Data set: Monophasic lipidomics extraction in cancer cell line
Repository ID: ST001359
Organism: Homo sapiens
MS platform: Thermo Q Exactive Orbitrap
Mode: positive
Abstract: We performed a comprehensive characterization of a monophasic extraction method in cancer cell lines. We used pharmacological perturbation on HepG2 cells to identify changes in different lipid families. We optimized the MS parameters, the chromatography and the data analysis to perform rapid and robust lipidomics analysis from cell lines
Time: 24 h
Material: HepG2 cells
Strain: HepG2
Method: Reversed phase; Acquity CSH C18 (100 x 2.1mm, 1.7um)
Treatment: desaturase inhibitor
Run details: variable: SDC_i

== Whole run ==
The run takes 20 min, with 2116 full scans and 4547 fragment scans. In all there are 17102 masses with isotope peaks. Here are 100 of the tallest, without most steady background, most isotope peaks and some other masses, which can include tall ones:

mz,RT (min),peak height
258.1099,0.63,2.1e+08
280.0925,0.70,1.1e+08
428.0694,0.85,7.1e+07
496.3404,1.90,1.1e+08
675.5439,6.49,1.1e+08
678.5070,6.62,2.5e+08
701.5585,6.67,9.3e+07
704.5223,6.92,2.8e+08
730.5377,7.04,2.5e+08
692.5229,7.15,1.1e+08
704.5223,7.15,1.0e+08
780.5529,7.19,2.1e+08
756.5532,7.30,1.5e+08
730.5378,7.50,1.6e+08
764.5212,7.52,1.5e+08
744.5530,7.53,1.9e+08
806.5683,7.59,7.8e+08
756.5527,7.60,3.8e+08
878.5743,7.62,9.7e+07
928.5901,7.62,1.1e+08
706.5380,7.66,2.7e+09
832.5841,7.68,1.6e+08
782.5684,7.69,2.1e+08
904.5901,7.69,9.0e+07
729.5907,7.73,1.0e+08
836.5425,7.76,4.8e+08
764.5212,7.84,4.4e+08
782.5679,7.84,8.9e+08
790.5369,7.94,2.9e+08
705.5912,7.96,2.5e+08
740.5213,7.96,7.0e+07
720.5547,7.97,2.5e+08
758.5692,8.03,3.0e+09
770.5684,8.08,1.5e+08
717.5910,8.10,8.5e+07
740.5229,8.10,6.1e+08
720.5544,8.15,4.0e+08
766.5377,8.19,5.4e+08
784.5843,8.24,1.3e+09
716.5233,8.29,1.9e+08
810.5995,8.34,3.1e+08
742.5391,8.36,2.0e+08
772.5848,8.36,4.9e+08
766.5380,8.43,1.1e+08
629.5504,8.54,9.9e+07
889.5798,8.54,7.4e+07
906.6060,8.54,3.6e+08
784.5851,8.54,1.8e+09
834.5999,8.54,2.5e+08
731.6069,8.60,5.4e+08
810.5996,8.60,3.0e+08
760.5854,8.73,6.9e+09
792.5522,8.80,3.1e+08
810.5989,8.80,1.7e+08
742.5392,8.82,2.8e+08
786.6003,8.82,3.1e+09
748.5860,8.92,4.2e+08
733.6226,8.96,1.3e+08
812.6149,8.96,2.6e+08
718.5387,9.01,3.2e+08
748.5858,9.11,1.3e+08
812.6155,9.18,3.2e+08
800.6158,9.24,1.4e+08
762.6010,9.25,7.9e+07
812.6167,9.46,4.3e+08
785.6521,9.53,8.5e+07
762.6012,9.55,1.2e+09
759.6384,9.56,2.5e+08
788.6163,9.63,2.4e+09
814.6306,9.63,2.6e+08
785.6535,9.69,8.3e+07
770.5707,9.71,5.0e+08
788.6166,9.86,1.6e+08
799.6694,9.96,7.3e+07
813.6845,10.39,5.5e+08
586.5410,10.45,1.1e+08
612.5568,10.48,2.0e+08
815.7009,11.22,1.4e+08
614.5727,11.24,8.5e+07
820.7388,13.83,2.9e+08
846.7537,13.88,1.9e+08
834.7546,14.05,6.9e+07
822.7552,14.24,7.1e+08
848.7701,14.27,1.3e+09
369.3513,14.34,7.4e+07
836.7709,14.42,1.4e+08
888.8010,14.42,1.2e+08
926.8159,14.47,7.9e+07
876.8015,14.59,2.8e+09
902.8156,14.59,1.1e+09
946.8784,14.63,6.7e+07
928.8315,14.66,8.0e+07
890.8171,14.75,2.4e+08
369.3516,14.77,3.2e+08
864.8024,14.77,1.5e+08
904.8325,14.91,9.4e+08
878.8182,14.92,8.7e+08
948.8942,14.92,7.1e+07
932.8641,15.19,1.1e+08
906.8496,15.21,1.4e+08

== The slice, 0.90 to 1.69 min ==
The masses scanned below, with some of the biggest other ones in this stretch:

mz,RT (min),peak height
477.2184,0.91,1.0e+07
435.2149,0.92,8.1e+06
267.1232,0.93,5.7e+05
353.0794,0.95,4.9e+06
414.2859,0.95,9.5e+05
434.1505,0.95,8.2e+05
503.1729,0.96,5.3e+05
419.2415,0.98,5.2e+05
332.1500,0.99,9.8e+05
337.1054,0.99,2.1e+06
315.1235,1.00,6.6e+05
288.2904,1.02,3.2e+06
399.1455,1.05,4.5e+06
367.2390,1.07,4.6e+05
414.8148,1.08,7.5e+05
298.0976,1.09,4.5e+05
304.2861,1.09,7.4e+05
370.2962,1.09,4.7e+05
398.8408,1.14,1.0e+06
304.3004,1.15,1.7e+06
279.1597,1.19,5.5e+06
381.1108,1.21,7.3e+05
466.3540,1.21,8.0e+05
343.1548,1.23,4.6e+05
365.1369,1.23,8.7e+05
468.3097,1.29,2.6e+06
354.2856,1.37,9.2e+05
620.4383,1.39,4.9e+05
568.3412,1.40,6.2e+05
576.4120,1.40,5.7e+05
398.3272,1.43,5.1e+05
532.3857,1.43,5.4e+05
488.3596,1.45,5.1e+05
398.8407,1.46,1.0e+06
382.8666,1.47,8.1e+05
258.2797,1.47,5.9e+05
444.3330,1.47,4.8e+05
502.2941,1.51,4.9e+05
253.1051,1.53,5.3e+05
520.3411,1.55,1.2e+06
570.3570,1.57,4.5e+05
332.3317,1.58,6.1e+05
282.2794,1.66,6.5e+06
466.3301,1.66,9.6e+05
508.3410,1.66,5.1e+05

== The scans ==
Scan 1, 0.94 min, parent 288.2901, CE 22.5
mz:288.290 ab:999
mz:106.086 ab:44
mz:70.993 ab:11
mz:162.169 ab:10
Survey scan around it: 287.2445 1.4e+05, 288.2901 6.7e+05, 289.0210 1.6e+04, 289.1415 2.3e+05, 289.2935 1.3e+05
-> Composition C17H38NO2+; not identified further. (p = 0.92).
Assigned peaks:
- 106.086 C4H12NO2+
- 288.290 C17H38NO2+ (precursor)

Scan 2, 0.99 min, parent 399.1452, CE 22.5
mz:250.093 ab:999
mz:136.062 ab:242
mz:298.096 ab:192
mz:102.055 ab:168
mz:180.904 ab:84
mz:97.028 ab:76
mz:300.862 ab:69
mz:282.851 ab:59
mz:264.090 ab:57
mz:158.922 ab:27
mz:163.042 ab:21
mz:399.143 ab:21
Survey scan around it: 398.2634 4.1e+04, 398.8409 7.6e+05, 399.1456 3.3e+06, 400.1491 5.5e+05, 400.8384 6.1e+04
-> S-adenosyl-L-methionine, C15H23N6O5S, [M]+, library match (level 2). SMILES C[S+](CCC(N)C(=O)O)CC1OC(n2cnc3c(N)ncnc32)C(O)C1O. Compound class: 5-deoxyribonucleosides.
Assigned peaks:
- 97.028 C5H5O2+
- 102.055 C4H8NO2+
- 136.062 C5H6N5+ protonated adenine
- 163.042 C6H11O3S+
- 250.093 C10H12N5O3+
- 298.096 C11H16N5O3S+
- 399.143 C15H23N6O5S+ (precursor)

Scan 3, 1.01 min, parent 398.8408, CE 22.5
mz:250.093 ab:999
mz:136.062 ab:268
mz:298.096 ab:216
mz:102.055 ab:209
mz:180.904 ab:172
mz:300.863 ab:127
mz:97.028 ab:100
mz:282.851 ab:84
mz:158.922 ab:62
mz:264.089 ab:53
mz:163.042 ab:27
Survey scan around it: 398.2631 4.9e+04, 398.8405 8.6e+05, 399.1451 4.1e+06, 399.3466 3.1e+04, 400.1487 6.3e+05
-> By mass alone: 102.055 C4H8NO2+. No confident formula. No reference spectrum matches. The spectrum may be mixed.

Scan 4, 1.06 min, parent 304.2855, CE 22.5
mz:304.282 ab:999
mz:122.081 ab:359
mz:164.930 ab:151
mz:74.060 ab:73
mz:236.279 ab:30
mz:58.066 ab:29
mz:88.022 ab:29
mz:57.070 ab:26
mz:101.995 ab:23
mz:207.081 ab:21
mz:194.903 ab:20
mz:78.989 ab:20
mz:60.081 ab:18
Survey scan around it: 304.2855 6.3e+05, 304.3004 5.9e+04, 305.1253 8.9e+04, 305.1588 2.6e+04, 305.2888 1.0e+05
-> By mass alone: 122.081 C4H12NO3+, 74.060 C3H8NO+, 60.081 C3H10N+, 58.066 C3H8N+, 57.070 C4H9+. No confident formula. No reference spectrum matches.

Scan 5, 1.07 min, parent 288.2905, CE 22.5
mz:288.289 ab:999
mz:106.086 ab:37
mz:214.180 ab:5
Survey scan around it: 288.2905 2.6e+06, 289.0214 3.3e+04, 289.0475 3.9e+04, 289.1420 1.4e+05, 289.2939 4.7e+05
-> Composition C17H38NO2+; not identified further. This scan alone may not settle the call. (p = 0.90).
Assigned peaks:
- 106.086 C4H12NO2+
- 288.289 C17H38NO2+ (precursor)
Candidates for C17H34O2 [M+NH4]+, with the chance of each:
- 26% FA 17:0, CCCCCCCCCCCCCCCCC(=O)O
- 12% Methyl hexadecanoate, CCCCCCCCCCCCCCCC(=O)OC
- 62% none of these

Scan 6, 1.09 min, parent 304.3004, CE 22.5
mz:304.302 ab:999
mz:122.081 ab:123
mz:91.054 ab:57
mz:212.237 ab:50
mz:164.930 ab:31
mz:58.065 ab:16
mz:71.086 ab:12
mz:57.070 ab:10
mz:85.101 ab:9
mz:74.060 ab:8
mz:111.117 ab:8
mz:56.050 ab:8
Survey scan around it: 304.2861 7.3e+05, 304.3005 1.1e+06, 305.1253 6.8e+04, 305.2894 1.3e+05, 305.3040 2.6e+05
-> By mass alone: 111.117 C8H15+, 91.054 C7H7+, 85.101 C6H13+, 74.060 C3H8NO+, 71.086 C5H11+, 58.065 C3H8N+, 57.070 C4H9+, 56.050 C3H6N+. Often a marker: 91.054 (benzyl or tropylium); isomers are possible. No confident formula. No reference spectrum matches.

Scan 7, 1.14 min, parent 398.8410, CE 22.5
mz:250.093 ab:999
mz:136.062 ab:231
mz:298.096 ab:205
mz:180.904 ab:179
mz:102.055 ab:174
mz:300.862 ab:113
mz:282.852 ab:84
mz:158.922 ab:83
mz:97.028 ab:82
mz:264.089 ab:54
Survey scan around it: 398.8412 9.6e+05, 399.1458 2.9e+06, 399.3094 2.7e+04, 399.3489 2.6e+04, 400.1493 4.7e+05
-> By mass alone: 102.055 C4H8NO2+. No confident formula. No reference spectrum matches. The spectrum may be mixed.

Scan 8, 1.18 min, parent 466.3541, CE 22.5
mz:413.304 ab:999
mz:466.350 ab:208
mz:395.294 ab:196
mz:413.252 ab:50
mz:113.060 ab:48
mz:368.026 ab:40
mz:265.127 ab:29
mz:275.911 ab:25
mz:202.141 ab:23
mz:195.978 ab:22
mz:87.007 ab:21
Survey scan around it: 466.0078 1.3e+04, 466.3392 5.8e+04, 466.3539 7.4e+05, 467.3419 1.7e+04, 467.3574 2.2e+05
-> Best ion formula, uncertain: C27H48NO5+. (p = 0.74).
Assigned peaks:
- 113.060 C6H9O2+
- 395.294 C27H39O2+
- 413.304 C27H41O3+
- 466.350 C27H48NO5+ (precursor)
Candidates for C27H44O5 [M+NH4]+, with the chance of each:
- 10% 7beta,12alpha-Dihydroxy-3-oxo-5beta-cholestan-26-oic acid, CC(CCCC(C)C1CCC2C3C(O)CC4CC(=O)CCC4(C)C3CC(O)C12C)C(=O)O
- 4% 3alpha,12alpha-Dihydroxy-7-oxo-5beta-cholestan-26-oic acid, CC(CCCC(C)C1CCC2C3C(=O)CC4CC(O)CCC4(C)C3CC(O)C12C)C(=O)O
- 86% none of these

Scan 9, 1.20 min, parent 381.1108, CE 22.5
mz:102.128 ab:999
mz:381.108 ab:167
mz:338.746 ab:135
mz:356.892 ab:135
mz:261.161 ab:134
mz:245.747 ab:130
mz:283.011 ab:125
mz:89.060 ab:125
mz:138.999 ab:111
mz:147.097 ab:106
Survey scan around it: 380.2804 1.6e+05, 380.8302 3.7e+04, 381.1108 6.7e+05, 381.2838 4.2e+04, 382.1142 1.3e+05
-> By mass alone: 102.128 C6H16N+, 89.060 C4H9O2+. Ranked ion formulas (unconfirmed): C17H21N2O6S+, score 0.19. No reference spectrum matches.

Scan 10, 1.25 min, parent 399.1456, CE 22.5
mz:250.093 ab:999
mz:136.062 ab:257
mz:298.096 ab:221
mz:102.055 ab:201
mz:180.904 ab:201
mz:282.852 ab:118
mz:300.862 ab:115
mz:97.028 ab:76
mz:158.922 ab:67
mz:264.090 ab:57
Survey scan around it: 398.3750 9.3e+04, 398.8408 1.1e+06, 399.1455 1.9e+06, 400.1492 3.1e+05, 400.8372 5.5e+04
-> C15H23N6O5S, seen as [M]+. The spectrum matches S-adenosyl-L-methionine, C[S+](CCC(N)C(=O)O)CC1OC(n2cnc3c(N)ncnc32)C(O)C1O (MSI level 2). Belongs to Nucleosides, nucleotides, and analogues > 5-deoxyribonucleosides.
Assigned peaks:
- 97.028 C5H5O2+
- 102.055 C4H8NO2+
- 136.062 C5H6N5+ protonated adenine
- 250.093 C10H12N5O3+
- 298.096 C11H16N5O3S+

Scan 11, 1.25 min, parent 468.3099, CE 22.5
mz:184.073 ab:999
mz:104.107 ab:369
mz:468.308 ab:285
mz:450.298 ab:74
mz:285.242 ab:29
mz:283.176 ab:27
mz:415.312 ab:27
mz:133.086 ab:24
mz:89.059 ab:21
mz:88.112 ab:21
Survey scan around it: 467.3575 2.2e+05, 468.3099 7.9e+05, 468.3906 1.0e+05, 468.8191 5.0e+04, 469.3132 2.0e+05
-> Lipid: LPC 14:0 (C22H46NO7P, [M+H]+).
Assigned peaks:
- 104.107 C5H14NO+
- 184.073 C5H15NO4P+
- 450.298 C22H45NO6P+
- 468.308 C22H47NO7P+ (precursor)

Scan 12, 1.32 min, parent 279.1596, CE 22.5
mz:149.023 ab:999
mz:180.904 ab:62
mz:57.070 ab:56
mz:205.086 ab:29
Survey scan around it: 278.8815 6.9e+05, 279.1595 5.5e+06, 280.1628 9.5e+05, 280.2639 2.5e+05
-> Likely formula C16H22O4 ([M+H]+, ion C16H23O4+). (p = 0.80). Likely class: Benzene and substituted derivatives.
Assigned peaks:
- 57.070 C4H9+
- 149.023 C8H5O3+
Candidates for C16H22O4 [M+H]+, with the chance of each:
- 38% Dibutyl phthalate, CCCCOC(=O)c1ccccc1C(=O)OCCCC
- 10% Butyl isobutyl phthalate, CCCCOC(=O)c1ccccc1C(=O)OCC(C)C
- 6% Octyl hydrogen phthalate, CCCCCCCCOC(=O)c1ccccc1C(=O)O
- 4% Diisobutyl phthalate, CC(C)COC(=O)c1ccccc1C(=O)OCC(C)C
- 42% none of these

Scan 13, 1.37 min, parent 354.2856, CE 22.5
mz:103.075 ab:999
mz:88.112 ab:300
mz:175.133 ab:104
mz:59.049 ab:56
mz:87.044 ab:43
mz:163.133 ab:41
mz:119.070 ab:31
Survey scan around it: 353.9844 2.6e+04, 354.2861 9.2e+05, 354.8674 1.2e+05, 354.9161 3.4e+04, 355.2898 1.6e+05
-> Composition C17H40NO6+; not identified further. (p = 0.99). Likely class: Organooxygen compounds.
Assigned peaks:
- 59.049 C3H7O+
- 87.044 C4H7O2+
- 103.075 C5H11O2+
- 163.133 C8H19O3+
- 175.133 C9H19O3+

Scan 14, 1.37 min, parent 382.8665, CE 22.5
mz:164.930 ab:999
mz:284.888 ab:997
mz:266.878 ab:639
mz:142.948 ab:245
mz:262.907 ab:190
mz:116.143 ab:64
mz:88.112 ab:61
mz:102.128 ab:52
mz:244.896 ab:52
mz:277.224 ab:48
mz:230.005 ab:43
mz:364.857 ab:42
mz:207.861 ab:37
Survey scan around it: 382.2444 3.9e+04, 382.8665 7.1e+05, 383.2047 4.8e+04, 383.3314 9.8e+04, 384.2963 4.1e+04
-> Likely inorganic or metal-containing ion. (p = 0.80)

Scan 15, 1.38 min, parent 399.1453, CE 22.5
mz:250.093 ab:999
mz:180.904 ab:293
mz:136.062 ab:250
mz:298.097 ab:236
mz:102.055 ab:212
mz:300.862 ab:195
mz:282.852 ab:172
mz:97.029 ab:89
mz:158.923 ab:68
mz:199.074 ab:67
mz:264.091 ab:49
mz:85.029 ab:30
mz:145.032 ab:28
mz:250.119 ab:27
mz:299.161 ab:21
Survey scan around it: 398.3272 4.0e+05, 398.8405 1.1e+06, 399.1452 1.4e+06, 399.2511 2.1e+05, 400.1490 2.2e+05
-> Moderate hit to S-adenosyl-L-methionine, C[S+](CCC(N)C(=O)O)CC1OC(n2cnc3c(N)ncnc32)C(O)C1O; C15H23N6O5S as [M]+. The formula is firmer than the structure. (Nucleosides, nucleotides, and analogues / 5-deoxyribonucleosides).
Assigned peaks:
- 97.029 C5H5O2+
- 102.055 C4H8NO2+
- 136.062 C5H6N5+
- 145.032 C6H9O2S+
- 250.093 C10H12N5O3+
- 298.097 C11H16N5O3S+

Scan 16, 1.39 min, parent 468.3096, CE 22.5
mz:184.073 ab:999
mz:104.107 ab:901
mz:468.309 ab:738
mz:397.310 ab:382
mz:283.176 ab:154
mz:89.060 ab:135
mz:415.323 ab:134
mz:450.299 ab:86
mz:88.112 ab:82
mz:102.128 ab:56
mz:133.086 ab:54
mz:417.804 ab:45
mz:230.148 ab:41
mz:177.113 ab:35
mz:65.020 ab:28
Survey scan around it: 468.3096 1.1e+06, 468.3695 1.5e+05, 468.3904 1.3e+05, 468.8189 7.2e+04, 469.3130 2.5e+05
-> lysophosphatidylcholine; LPC 14:0; C22H46NO7P; [M+H]+. The spectrum gives chain length, not branching or attachment site.
Assigned peaks:
- 88.112 C5H14N+
- 89.060 C4H9O2+
- 102.128 C6H16N+
- 104.107 C5H14NO+
- 133.086 C6H13O3+
- 184.073 C5H15NO4P+
- 397.310 C20H46O5P+
- 450.299 C22H45NO6P+
- 468.309 C22H47NO7P+ (precursor)

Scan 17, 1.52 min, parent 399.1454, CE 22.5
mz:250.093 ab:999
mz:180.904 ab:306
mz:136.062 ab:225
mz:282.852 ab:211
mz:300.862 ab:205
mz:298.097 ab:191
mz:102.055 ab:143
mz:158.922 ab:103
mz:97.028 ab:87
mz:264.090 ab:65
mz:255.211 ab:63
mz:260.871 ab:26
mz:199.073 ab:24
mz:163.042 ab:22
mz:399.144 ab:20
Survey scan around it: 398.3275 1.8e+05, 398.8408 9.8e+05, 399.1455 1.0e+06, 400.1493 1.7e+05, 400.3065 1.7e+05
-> Composition C15H23N6O5S+; not identified further. (p = 1.00). Likely class: 5'-deoxyribonucleosides.
Assigned peaks:
- 97.028 C5H5O2+
- 102.055 C4H8NO2+
- 136.062 C5H6N5+
- 250.093 C10H12N5O3+
- 298.097 C11H16N5O3S+
- 399.144 C15H23N6O5S+ (precursor)

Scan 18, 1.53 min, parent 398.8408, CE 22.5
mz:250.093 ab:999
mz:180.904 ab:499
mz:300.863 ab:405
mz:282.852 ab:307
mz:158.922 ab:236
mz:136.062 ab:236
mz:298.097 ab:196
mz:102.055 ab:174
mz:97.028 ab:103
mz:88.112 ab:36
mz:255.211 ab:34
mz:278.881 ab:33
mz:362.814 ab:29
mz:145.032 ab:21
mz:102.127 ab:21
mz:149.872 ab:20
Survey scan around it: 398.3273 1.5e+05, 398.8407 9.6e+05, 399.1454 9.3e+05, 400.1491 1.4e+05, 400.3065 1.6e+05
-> Losses from the precursor: H3PO4 to 300.863. By mass alone: 102.055 C4H8NO2+. No confident formula. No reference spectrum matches. The spectrum may be mixed.

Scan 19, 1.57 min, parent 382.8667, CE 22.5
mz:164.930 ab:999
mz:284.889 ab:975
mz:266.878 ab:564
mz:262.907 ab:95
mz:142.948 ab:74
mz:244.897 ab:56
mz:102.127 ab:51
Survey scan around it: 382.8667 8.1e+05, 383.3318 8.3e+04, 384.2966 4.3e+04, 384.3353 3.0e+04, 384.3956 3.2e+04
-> Likely inorganic or metal-containing ion. (p = 0.80)

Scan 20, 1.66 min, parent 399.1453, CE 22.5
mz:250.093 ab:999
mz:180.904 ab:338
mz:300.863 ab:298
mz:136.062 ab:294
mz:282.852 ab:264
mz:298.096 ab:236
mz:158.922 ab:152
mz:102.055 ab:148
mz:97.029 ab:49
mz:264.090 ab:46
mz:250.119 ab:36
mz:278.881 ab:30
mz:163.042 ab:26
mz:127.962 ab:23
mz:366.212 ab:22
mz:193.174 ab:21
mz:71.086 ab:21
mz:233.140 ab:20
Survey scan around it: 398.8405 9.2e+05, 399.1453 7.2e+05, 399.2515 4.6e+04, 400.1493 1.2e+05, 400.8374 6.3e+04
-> Composition C15H23N6O5S+; not identified further. (p = 1.00). Likely class: 5'-deoxyribonucleosides.
Assigned peaks:
- 97.029 C5H5O2+
- 102.055 C4H8NO2+
- 136.062 C5H6N5+
- 250.093 C10H12N5O3+
- 298.096 C11H16N5O3S+

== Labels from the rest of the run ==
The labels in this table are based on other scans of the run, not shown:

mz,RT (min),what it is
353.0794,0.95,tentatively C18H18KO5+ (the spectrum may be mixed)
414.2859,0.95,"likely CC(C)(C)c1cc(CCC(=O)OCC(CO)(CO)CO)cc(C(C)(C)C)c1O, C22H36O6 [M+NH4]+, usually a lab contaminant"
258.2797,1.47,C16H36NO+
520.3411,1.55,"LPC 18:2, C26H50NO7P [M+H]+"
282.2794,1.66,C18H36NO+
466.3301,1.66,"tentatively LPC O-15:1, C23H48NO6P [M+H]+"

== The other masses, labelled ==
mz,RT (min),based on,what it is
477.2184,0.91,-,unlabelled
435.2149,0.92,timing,"probably [M+K]+ of the molecule that gives 414.2859 (C22H36O6), usually a lab contaminant"
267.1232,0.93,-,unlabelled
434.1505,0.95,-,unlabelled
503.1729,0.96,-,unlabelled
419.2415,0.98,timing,"probably [M+Na]+ of the molecule that gives 414.2859 (C22H36O6), usually a lab contaminant"
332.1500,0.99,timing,probably [M+NH4]+ of the molecule that gives 353.0794 (tentatively C18H18O5)
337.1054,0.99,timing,probably [M+Na]+ of the molecule that gives 353.0794 (tentatively C18H18O5)
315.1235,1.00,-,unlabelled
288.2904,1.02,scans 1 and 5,C17H38NO2+
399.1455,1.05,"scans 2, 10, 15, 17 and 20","putatively S-adenosyl-L-methionine, C15H23N6O5S [M]+"
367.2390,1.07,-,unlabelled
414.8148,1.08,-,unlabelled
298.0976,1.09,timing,probably an in-source fragment of the molecule that gives 399.1455 (putatively S-adenosyl-L-methionine)
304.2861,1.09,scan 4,unlabelled
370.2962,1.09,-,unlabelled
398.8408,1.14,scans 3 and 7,unlabelled
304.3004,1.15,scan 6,unlabelled
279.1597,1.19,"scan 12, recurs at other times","probably C16H22O4 [M+H]+ (perhaps background, or a peak's tail)"
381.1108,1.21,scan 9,unlabelled
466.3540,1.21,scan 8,tentatively C27H48NO5+
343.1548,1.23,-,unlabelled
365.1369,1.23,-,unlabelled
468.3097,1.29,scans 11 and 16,"LPC 14:0, C22H46NO7P [M+H]+"
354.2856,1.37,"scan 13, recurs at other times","C17H40NO6+ (perhaps background, or a peak's tail)"
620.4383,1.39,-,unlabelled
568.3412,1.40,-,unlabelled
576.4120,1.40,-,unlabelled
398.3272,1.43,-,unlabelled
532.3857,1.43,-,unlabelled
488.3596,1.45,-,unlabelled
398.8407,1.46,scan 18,unlabelled
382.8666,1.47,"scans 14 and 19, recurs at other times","probably an inorganic or metal-containing ion (perhaps background, or a peak's tail)"
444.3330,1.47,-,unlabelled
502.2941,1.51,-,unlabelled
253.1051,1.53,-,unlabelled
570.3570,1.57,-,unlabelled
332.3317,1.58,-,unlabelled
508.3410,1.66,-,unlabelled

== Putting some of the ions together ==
- At 0.95 min, 3 masses probably come from one molecule, likely CC(C)(C)c1cc(CCC(=O)OCC(CO)(CO)CO)cc(C(C)(C)C)c1O (C22H36O6), usually a lab contaminant: 414.2859 [M+NH4]+, 419.2415 [M+Na]+ and 435.2149 [M+K]+.
- At 0.95 min, 3 masses probably come from one molecule, C18H18O5: 353.0794 [M+K]+, 337.1054 [M+Na]+ and 332.1500 [M+NH4]+.
- At 1.05 min, 2 masses probably come from one molecule, putatively S-adenosyl-L-methionine (C15H23N6O5S): 399.1455 [M]+ and 298.0976 fragment.